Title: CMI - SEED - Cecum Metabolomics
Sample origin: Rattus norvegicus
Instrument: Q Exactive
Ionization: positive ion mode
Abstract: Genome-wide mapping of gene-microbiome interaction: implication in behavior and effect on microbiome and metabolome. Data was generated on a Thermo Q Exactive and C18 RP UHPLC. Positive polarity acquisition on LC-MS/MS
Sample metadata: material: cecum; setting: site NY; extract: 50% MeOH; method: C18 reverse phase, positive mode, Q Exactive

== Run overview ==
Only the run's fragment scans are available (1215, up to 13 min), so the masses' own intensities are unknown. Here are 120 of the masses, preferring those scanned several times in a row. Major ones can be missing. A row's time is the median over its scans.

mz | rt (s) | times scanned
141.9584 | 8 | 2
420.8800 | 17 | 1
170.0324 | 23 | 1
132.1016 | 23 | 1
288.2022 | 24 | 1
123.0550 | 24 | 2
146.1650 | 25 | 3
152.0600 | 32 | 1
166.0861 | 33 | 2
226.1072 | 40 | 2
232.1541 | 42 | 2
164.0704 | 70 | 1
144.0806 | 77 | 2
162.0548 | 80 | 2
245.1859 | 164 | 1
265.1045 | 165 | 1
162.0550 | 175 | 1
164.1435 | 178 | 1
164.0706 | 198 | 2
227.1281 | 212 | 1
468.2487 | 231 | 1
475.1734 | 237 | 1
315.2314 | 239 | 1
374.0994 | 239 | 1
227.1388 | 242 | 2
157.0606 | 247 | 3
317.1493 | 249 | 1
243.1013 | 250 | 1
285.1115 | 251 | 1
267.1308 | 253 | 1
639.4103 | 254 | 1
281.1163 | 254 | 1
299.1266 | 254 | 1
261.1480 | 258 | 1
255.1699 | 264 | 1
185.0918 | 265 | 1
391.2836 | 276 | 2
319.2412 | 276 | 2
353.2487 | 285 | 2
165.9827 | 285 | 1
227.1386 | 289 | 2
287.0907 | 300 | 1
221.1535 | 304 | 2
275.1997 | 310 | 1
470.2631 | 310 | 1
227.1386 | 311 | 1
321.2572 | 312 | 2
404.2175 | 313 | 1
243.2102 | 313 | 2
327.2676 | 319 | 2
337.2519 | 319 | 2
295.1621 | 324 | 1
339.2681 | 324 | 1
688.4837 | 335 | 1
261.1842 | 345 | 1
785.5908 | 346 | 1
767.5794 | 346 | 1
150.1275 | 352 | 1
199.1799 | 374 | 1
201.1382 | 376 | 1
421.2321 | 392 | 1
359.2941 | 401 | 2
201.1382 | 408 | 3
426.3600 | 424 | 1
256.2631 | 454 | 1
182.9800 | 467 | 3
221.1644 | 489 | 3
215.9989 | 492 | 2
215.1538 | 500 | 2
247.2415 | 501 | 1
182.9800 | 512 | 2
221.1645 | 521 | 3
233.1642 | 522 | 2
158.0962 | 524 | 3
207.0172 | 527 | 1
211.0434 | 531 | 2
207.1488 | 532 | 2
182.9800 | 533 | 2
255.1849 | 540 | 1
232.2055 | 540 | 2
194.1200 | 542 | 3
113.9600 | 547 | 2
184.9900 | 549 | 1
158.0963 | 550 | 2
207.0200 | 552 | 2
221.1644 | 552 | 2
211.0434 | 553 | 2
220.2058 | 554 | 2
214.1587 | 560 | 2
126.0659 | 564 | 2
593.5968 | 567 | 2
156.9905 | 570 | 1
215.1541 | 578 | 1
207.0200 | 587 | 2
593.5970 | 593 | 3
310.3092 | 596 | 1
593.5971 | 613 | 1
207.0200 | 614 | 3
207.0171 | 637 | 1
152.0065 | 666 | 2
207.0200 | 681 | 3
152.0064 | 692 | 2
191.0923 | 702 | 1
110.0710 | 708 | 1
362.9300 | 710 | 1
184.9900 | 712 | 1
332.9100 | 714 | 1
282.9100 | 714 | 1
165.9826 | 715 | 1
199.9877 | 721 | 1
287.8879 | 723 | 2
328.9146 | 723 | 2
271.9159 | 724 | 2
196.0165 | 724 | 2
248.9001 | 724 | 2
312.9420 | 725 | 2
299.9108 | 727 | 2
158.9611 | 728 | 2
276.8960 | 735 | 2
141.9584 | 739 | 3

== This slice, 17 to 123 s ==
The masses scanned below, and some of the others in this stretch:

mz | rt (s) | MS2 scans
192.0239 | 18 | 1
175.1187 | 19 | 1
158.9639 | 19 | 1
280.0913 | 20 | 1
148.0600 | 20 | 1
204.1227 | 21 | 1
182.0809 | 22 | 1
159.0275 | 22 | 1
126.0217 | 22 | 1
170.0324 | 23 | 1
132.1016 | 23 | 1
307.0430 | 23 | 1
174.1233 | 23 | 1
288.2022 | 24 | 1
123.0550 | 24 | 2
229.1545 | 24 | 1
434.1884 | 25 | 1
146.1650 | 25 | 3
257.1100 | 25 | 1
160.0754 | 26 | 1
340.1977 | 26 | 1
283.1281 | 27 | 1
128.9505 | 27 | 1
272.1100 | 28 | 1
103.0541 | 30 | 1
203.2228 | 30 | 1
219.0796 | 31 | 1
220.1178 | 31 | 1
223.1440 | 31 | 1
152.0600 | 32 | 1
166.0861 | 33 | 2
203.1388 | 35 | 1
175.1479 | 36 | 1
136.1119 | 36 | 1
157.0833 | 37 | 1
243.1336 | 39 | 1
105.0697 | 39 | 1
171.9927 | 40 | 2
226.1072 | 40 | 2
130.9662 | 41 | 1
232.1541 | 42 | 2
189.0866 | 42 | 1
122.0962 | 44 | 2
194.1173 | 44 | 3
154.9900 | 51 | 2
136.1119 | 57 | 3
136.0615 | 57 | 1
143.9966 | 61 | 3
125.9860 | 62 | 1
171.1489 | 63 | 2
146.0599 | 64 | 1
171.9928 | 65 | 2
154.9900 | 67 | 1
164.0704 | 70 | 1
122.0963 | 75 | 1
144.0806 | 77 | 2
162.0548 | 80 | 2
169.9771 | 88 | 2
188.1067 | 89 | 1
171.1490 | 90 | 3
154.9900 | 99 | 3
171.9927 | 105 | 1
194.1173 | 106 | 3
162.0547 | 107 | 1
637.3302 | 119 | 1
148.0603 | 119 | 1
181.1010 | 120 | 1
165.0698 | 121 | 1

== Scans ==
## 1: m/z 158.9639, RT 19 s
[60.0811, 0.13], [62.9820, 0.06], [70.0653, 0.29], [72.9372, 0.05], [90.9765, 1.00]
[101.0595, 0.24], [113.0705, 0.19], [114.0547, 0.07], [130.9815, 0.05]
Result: Unknown.

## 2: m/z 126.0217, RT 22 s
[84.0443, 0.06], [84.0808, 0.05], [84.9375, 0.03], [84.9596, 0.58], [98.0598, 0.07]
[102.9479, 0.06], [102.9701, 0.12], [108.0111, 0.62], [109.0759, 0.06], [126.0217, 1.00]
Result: [M+H]+ of C2H7NO3S: Taurine, NCCS(=O)(=O)O.

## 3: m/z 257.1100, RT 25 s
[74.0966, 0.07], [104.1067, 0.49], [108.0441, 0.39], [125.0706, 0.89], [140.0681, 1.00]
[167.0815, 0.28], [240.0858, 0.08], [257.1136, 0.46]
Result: Ion formula probably C11H17N2O5+.
Candidates for C11H16N2O5 [M+H]+, with the chance of each: 1-(beta-Ribofuranosyl)-1,4-dihydronicotinamide, NC(=O)C1=CN(C2OC(CO)C(O)C2O)C=CC1: 12%; C=C1NC(=O)C(C)=CN1C1OC(CO)C(O)C1O: 4%; NC(=O)C1=CN(C2OC(CO)C(O)C2O)CC=C1: 3%; other: 81%
Annotated peaks: 74.0966 = C4H12N+; 104.1067 = C5H14NO+; 108.0441 = C6H6NO+; 125.0706 = C6H9N2O+; 167.0815 = C8H11N2O2+ (C3H6O3 lost); 240.0858 = C11H14NO5+ (NH3 lost); 257.1136 = C11H17N2O5+ precursor

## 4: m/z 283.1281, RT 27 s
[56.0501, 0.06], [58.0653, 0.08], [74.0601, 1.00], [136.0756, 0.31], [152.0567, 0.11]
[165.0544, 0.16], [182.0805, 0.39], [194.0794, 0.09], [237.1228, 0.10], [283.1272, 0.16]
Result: Likely Thr-Tyr, CC(O)C(N)C(=O)NC(Cc1ccc(O)cc1)C(=O)O or a close isomer (C13H18N2O5, [M+H]+). Class: Carboxylic acids and derivatives.
Annotated peaks: 56.0501 = C3H6N+; 58.0653 = C3H8N+; 74.0601 = C3H8NO+; 136.0756 = C8H10NO+; 165.0544 = C9H9O3+; 182.0805 = C9H12NO3+; 237.1228 = C12H17N2O3+ (CH2O2 lost); 283.1272 = C13H19N2O5+ precursor

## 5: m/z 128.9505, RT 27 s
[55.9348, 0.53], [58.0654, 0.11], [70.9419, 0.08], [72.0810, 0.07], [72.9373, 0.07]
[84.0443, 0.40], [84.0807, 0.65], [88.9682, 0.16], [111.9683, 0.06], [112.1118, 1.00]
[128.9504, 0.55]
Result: No annotation.

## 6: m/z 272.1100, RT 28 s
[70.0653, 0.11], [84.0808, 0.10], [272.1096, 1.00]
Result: Ion formula probably C10H19NNaO6+. This ion alone may not settle the call.
Annotated peaks: 70.0653 = C4H8N+; 84.0808 = C5H10N+; 272.1096 = C10H19NNaO6+ precursor

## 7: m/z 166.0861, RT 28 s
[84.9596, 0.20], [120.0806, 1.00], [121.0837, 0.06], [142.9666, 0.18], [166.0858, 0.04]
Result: [M+H]+ of C9H11NO2, probably Phenylalanine, NC(Cc1ccccc1)C(=O)O. Class: Carboxylic acids and derivatives.
Candidates for C9H11NO2 [M+H]+, with the chance of each: Phenylalanine, NC(Cc1ccccc1)C(=O)O: 89%; other: 11%
Annotated peaks: 120.0806 = C8H10N+ phenylalanine immonium; 166.0858 = C9H12NO2+ precursor

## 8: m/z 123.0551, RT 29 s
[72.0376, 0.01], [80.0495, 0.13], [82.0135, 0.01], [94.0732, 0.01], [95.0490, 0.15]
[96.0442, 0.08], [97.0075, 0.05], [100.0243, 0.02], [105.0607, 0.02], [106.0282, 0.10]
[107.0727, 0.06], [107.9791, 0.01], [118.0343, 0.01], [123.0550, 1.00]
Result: [M+H]+ of C6H6N2O, probably Nicotinamide, NC(=O)c1cccnc1. Class: Pyridines and derivatives.
Candidates for C6H6N2O [M+H]+, with the chance of each: Nicotinamide, NC(=O)c1cccnc1: 89%; other: 11%
Annotated peaks: 80.0495 = C5H6N+ (HNCO lost); 96.0442 = C5H6NO+ (HCN lost); 106.0282 = C6H4NO+ (NH3 lost); 123.0550 = C6H7N2O+ precursor

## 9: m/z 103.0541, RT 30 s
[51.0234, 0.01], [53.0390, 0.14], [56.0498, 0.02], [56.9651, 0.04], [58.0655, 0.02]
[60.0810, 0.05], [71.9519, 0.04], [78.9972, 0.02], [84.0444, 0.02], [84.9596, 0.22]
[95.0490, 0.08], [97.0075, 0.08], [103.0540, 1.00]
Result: Composition C8H7+; not identified further. A better scan would help confirm this.

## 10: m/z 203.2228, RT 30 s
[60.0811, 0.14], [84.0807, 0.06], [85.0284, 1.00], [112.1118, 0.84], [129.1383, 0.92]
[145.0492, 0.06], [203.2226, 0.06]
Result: [M+H]+ of C10H26N4: Spermine, NCCCNCCCCNCCCN. Much of the strong signal is not assigned to this ion.

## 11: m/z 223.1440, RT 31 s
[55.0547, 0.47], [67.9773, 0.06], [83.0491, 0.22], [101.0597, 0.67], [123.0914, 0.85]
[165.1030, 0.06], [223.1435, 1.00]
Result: Ion formula probably C12H19N2O2+.
Annotated peaks: 55.0547 = C4H7+; 83.0491 = C5H7O+; 101.0597 = C5H9O2+; 123.0914 = C7H11N2+; 223.1435 = C12H19N2O2+ precursor

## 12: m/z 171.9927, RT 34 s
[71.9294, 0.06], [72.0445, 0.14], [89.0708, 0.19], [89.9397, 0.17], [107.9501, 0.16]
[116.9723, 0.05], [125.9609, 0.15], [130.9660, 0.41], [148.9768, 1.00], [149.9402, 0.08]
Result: Reads as inorganic or metal-containing ion.

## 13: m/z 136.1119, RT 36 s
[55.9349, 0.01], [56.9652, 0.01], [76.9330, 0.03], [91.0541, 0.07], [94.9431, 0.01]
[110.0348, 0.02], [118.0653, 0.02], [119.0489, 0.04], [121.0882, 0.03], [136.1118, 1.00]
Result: Composition C9H14N+; not identified further.

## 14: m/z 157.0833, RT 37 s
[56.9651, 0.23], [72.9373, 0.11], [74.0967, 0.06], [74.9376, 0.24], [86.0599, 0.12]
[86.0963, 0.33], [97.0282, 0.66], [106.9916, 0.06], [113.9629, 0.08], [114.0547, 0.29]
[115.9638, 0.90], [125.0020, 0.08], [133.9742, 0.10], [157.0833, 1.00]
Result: Fragments with one fitting formula: 114.0547 C5H8NO2+, 97.0282 C5H5O2+, 86.0599 C4H8NO+.

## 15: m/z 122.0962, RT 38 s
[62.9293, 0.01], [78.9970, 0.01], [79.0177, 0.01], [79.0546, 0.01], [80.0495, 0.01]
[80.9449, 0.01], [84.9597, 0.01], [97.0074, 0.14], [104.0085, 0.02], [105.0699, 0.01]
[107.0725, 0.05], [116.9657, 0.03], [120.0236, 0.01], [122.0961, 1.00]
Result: Ion formula probably C8H12N+.

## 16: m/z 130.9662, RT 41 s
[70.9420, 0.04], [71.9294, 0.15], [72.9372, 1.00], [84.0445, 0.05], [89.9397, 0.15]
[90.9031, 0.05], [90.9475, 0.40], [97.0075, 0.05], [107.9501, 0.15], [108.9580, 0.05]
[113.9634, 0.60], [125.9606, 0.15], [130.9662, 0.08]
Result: Reads as inorganic or metal-containing ion.

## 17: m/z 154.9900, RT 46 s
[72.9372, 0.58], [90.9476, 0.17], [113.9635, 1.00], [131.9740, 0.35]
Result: Reads as inorganic or metal-containing ion.

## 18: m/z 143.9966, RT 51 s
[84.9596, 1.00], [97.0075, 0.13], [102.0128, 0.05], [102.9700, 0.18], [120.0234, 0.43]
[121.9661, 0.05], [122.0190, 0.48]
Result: Reads as inorganic or metal-containing ion. A better scan would help confirm this.

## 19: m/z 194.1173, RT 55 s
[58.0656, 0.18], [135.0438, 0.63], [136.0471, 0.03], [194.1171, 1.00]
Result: Tentatively (4-carboxyphenyl)methyl-trimethylazanium, C[N+](C)(C)Cc1ccc(C(=O)O)cc1 (C11H16NO2, [M]+).
Candidates for C11H16NO2 [M]+, with the chance of each: (4-carboxyphenyl)methyl-trimethylazanium, C[N+](C)(C)Cc1ccc(C(=O)O)cc1: 58%; (3-carboxyphenyl)methyl-trimethylazanium, C[N+](C)(C)Cc1cccc(C(=O)O)c1: 6%; other: 36%
Annotated peaks: 58.0656 = C3H8N+; 135.0438 = C8H7O2+ (C3H9N lost); 194.1171 = C11H16NO2+ precursor

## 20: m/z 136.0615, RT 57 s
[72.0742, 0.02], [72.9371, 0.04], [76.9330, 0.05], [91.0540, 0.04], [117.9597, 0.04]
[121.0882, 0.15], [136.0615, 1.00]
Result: Ion formula probably C5H6N5+.

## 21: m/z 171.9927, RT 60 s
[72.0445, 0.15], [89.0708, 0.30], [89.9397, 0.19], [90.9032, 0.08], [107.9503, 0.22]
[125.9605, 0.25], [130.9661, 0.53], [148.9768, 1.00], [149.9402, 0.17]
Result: Reads as inorganic or metal-containing ion.

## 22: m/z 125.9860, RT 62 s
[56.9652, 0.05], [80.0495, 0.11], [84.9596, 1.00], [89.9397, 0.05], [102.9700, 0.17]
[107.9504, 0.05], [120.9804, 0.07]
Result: Likely calcium adduct ion: CaC3H4NO2+.

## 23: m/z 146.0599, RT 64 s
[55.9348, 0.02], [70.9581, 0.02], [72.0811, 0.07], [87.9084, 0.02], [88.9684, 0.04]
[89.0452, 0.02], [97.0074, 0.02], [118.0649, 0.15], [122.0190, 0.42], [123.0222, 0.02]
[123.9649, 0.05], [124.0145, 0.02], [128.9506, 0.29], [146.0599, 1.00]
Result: Composition C9H8NO+; not identified further. A better scan would help confirm this.

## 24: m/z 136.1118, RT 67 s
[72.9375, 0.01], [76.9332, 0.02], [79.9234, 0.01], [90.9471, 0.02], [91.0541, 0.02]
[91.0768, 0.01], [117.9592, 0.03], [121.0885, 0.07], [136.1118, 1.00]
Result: Composition C9H14N+; not identified further.

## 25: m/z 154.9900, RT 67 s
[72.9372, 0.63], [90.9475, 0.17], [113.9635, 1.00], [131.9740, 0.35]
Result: Reads as inorganic or metal-containing ion.

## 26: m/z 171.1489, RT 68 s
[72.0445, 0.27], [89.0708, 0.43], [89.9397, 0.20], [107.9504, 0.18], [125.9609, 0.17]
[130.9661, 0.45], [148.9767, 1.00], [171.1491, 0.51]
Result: Ion formula probably C9H19N2O+. Much of the strong signal is not assigned to this ion.

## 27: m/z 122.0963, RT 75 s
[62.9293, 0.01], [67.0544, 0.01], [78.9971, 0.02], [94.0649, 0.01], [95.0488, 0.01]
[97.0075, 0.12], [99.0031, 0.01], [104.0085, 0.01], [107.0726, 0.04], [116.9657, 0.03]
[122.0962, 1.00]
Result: C8H12N+; most likely C8H11N as [M+H]+. No structure assigned.

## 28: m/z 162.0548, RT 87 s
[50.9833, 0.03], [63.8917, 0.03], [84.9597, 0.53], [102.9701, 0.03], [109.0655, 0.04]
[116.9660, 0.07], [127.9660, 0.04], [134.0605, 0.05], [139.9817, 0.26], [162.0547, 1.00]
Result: Composition C9H8NO2+; not identified further. A better scan would help confirm this.

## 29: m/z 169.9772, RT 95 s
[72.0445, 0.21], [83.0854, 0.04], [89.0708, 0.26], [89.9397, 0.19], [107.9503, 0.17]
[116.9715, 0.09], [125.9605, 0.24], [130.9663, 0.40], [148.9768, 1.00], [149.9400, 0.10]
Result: Reads as inorganic or metal-containing ion.

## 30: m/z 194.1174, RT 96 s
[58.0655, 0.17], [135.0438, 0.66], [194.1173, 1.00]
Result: Tentatively (4-carboxyphenyl)methyl-trimethylazanium, C[N+](C)(C)Cc1ccc(C(=O)O)cc1 (C11H16NO2, [M]+).
Candidates for C11H16NO2 [M]+, with the chance of each: (4-carboxyphenyl)methyl-trimethylazanium, C[N+](C)(C)Cc1ccc(C(=O)O)cc1: 58%; (3-carboxyphenyl)methyl-trimethylazanium, C[N+](C)(C)Cc1cccc(C(=O)O)c1: 6%; other: 36%
Annotated peaks: 58.0655 = C3H8N+; 135.0438 = C8H7O2+ (C3H9N lost); 194.1173 = C11H16NO2+ precursor

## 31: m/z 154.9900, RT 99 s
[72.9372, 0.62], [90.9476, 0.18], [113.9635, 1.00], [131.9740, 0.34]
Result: Reads as inorganic or metal-containing ion.

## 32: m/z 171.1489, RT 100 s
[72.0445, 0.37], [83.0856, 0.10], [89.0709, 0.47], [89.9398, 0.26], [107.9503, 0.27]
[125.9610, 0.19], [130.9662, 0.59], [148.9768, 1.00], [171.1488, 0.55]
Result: Ion formula probably C9H19N2O+. Much of the strong signal is not assigned to this ion.

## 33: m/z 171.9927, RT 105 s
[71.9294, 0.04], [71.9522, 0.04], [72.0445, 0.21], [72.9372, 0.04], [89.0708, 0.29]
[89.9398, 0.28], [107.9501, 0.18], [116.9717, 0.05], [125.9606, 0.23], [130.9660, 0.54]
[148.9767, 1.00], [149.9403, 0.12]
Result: Reads as inorganic or metal-containing ion.

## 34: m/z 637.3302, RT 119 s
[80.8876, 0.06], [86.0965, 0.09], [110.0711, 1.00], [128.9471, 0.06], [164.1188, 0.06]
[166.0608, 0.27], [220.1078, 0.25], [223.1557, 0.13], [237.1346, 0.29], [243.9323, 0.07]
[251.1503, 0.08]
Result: Fragments with one fitting formula: 110.0711 C5H8N3+, 86.0965 C5H12N+.

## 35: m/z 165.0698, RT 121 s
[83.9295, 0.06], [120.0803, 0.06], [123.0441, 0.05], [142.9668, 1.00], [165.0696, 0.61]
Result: Ion formula probably C13H9+. Possibly formed in the source.

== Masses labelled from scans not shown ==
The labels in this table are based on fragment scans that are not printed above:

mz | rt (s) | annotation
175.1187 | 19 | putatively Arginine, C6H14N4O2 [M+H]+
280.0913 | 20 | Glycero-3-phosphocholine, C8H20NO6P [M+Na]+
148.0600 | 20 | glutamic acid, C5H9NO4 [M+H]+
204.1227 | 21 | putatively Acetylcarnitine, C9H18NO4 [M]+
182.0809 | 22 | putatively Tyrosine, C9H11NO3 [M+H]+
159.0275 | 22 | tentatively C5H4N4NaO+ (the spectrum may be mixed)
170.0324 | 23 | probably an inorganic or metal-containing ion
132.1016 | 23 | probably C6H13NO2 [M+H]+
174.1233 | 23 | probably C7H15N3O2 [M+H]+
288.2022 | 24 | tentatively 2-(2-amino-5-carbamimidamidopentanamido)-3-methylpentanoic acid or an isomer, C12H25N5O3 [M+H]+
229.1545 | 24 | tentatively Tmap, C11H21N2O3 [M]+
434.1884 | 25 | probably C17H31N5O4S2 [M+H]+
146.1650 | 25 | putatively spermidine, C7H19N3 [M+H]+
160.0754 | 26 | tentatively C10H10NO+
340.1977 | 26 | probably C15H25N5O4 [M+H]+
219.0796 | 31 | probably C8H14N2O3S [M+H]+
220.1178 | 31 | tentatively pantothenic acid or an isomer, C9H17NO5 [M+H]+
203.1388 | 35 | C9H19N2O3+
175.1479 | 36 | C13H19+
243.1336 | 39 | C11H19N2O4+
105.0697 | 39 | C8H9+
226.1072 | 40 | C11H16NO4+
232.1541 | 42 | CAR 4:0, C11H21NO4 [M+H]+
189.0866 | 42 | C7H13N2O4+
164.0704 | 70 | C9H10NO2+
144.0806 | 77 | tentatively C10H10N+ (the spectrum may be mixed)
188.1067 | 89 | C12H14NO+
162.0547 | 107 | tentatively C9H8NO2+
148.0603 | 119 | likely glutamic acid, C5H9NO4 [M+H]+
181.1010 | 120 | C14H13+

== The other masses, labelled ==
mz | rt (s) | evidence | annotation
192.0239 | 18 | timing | probably [M+2Na-H]+ of the molecule that gives 148.0600 (glutamic acid)
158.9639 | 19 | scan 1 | no label
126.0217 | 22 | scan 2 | likely Taurine, C2H7NO3S [M+H]+
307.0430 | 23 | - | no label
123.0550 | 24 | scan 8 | likely Nicotinamide, C6H6N2O [M+H]+
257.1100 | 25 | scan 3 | tentatively C11H17N2O5+
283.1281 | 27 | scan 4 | likely Thr-Tyr or an isomer, C13H18N2O5 [M+H]+
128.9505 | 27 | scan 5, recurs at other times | no label (perhaps background, or a peak's tail)
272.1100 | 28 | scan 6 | tentatively C10H19NNaO6+
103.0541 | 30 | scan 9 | probably C8H7+
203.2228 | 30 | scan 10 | likely Spermine, C10H26N4 [M+H]+ (the spectrum may be mixed)
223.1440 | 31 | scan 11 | tentatively C12H19N2O2+
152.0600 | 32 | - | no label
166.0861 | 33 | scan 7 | likely Phenylalanine, C9H11NO2 [M+H]+
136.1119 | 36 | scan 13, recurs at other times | probably C9H14N+ (perhaps background, or a peak's tail)
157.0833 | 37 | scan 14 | no label
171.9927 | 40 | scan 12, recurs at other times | probably an inorganic or metal-containing ion (perhaps background, or a peak's tail)
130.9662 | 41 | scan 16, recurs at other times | probably an inorganic or metal-containing ion (perhaps background, or a peak's tail)
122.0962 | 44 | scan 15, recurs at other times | tentatively C8H12N+ (perhaps background, or a peak's tail)
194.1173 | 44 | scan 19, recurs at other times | tentatively (4-carboxyphenyl)methyl-trimethylazanium, C11H16NO2 [M]+, usually a lab contaminant (perhaps background, or a peak's tail)
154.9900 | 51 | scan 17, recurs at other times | probably an inorganic or metal-containing ion (perhaps background, or a peak's tail)
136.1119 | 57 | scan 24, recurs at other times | probably C9H14N+ (perhaps background, or a peak's tail)
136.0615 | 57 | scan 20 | tentatively C5H6N5+
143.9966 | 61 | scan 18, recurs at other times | probably an inorganic or metal-containing ion (perhaps background, or a peak's tail)
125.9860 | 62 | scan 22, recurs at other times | probably a calcium adduct ion (perhaps background, or a peak's tail)
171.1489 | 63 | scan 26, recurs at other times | tentatively C9H19N2O+ (the spectrum may be mixed) (perhaps background, or a peak's tail)
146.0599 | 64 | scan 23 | probably C9H8NO+
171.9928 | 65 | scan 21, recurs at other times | probably an inorganic or metal-containing ion (perhaps background, or a peak's tail)
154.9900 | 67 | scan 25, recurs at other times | probably an inorganic or metal-containing ion (perhaps background, or a peak's tail)
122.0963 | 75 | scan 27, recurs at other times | probably C8H11N [M+H]+ (perhaps background, or a peak's tail)
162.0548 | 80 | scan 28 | probably C9H8NO2+
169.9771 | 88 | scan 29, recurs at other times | probably an inorganic or metal-containing ion (perhaps background, or a peak's tail)
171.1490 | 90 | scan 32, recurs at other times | tentatively C9H19N2O+ (the spectrum may be mixed) (perhaps background, or a peak's tail)
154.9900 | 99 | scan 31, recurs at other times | probably an inorganic or metal-containing ion (perhaps background, or a peak's tail)
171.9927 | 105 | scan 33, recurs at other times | probably an inorganic or metal-containing ion (perhaps background, or a peak's tail)
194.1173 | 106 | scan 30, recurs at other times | tentatively (4-carboxyphenyl)methyl-trimethylazanium, C11H16NO2 [M]+, usually a lab contaminant (perhaps background, or a peak's tail)
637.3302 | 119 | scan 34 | no label
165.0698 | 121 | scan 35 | tentatively C13H9+

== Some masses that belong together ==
- At 20 s, 2 masses probably come from one molecule, glutamic acid (C5H9NO4): 148.0600 [M+H]+ and 192.0239 [M+2Na-H]+.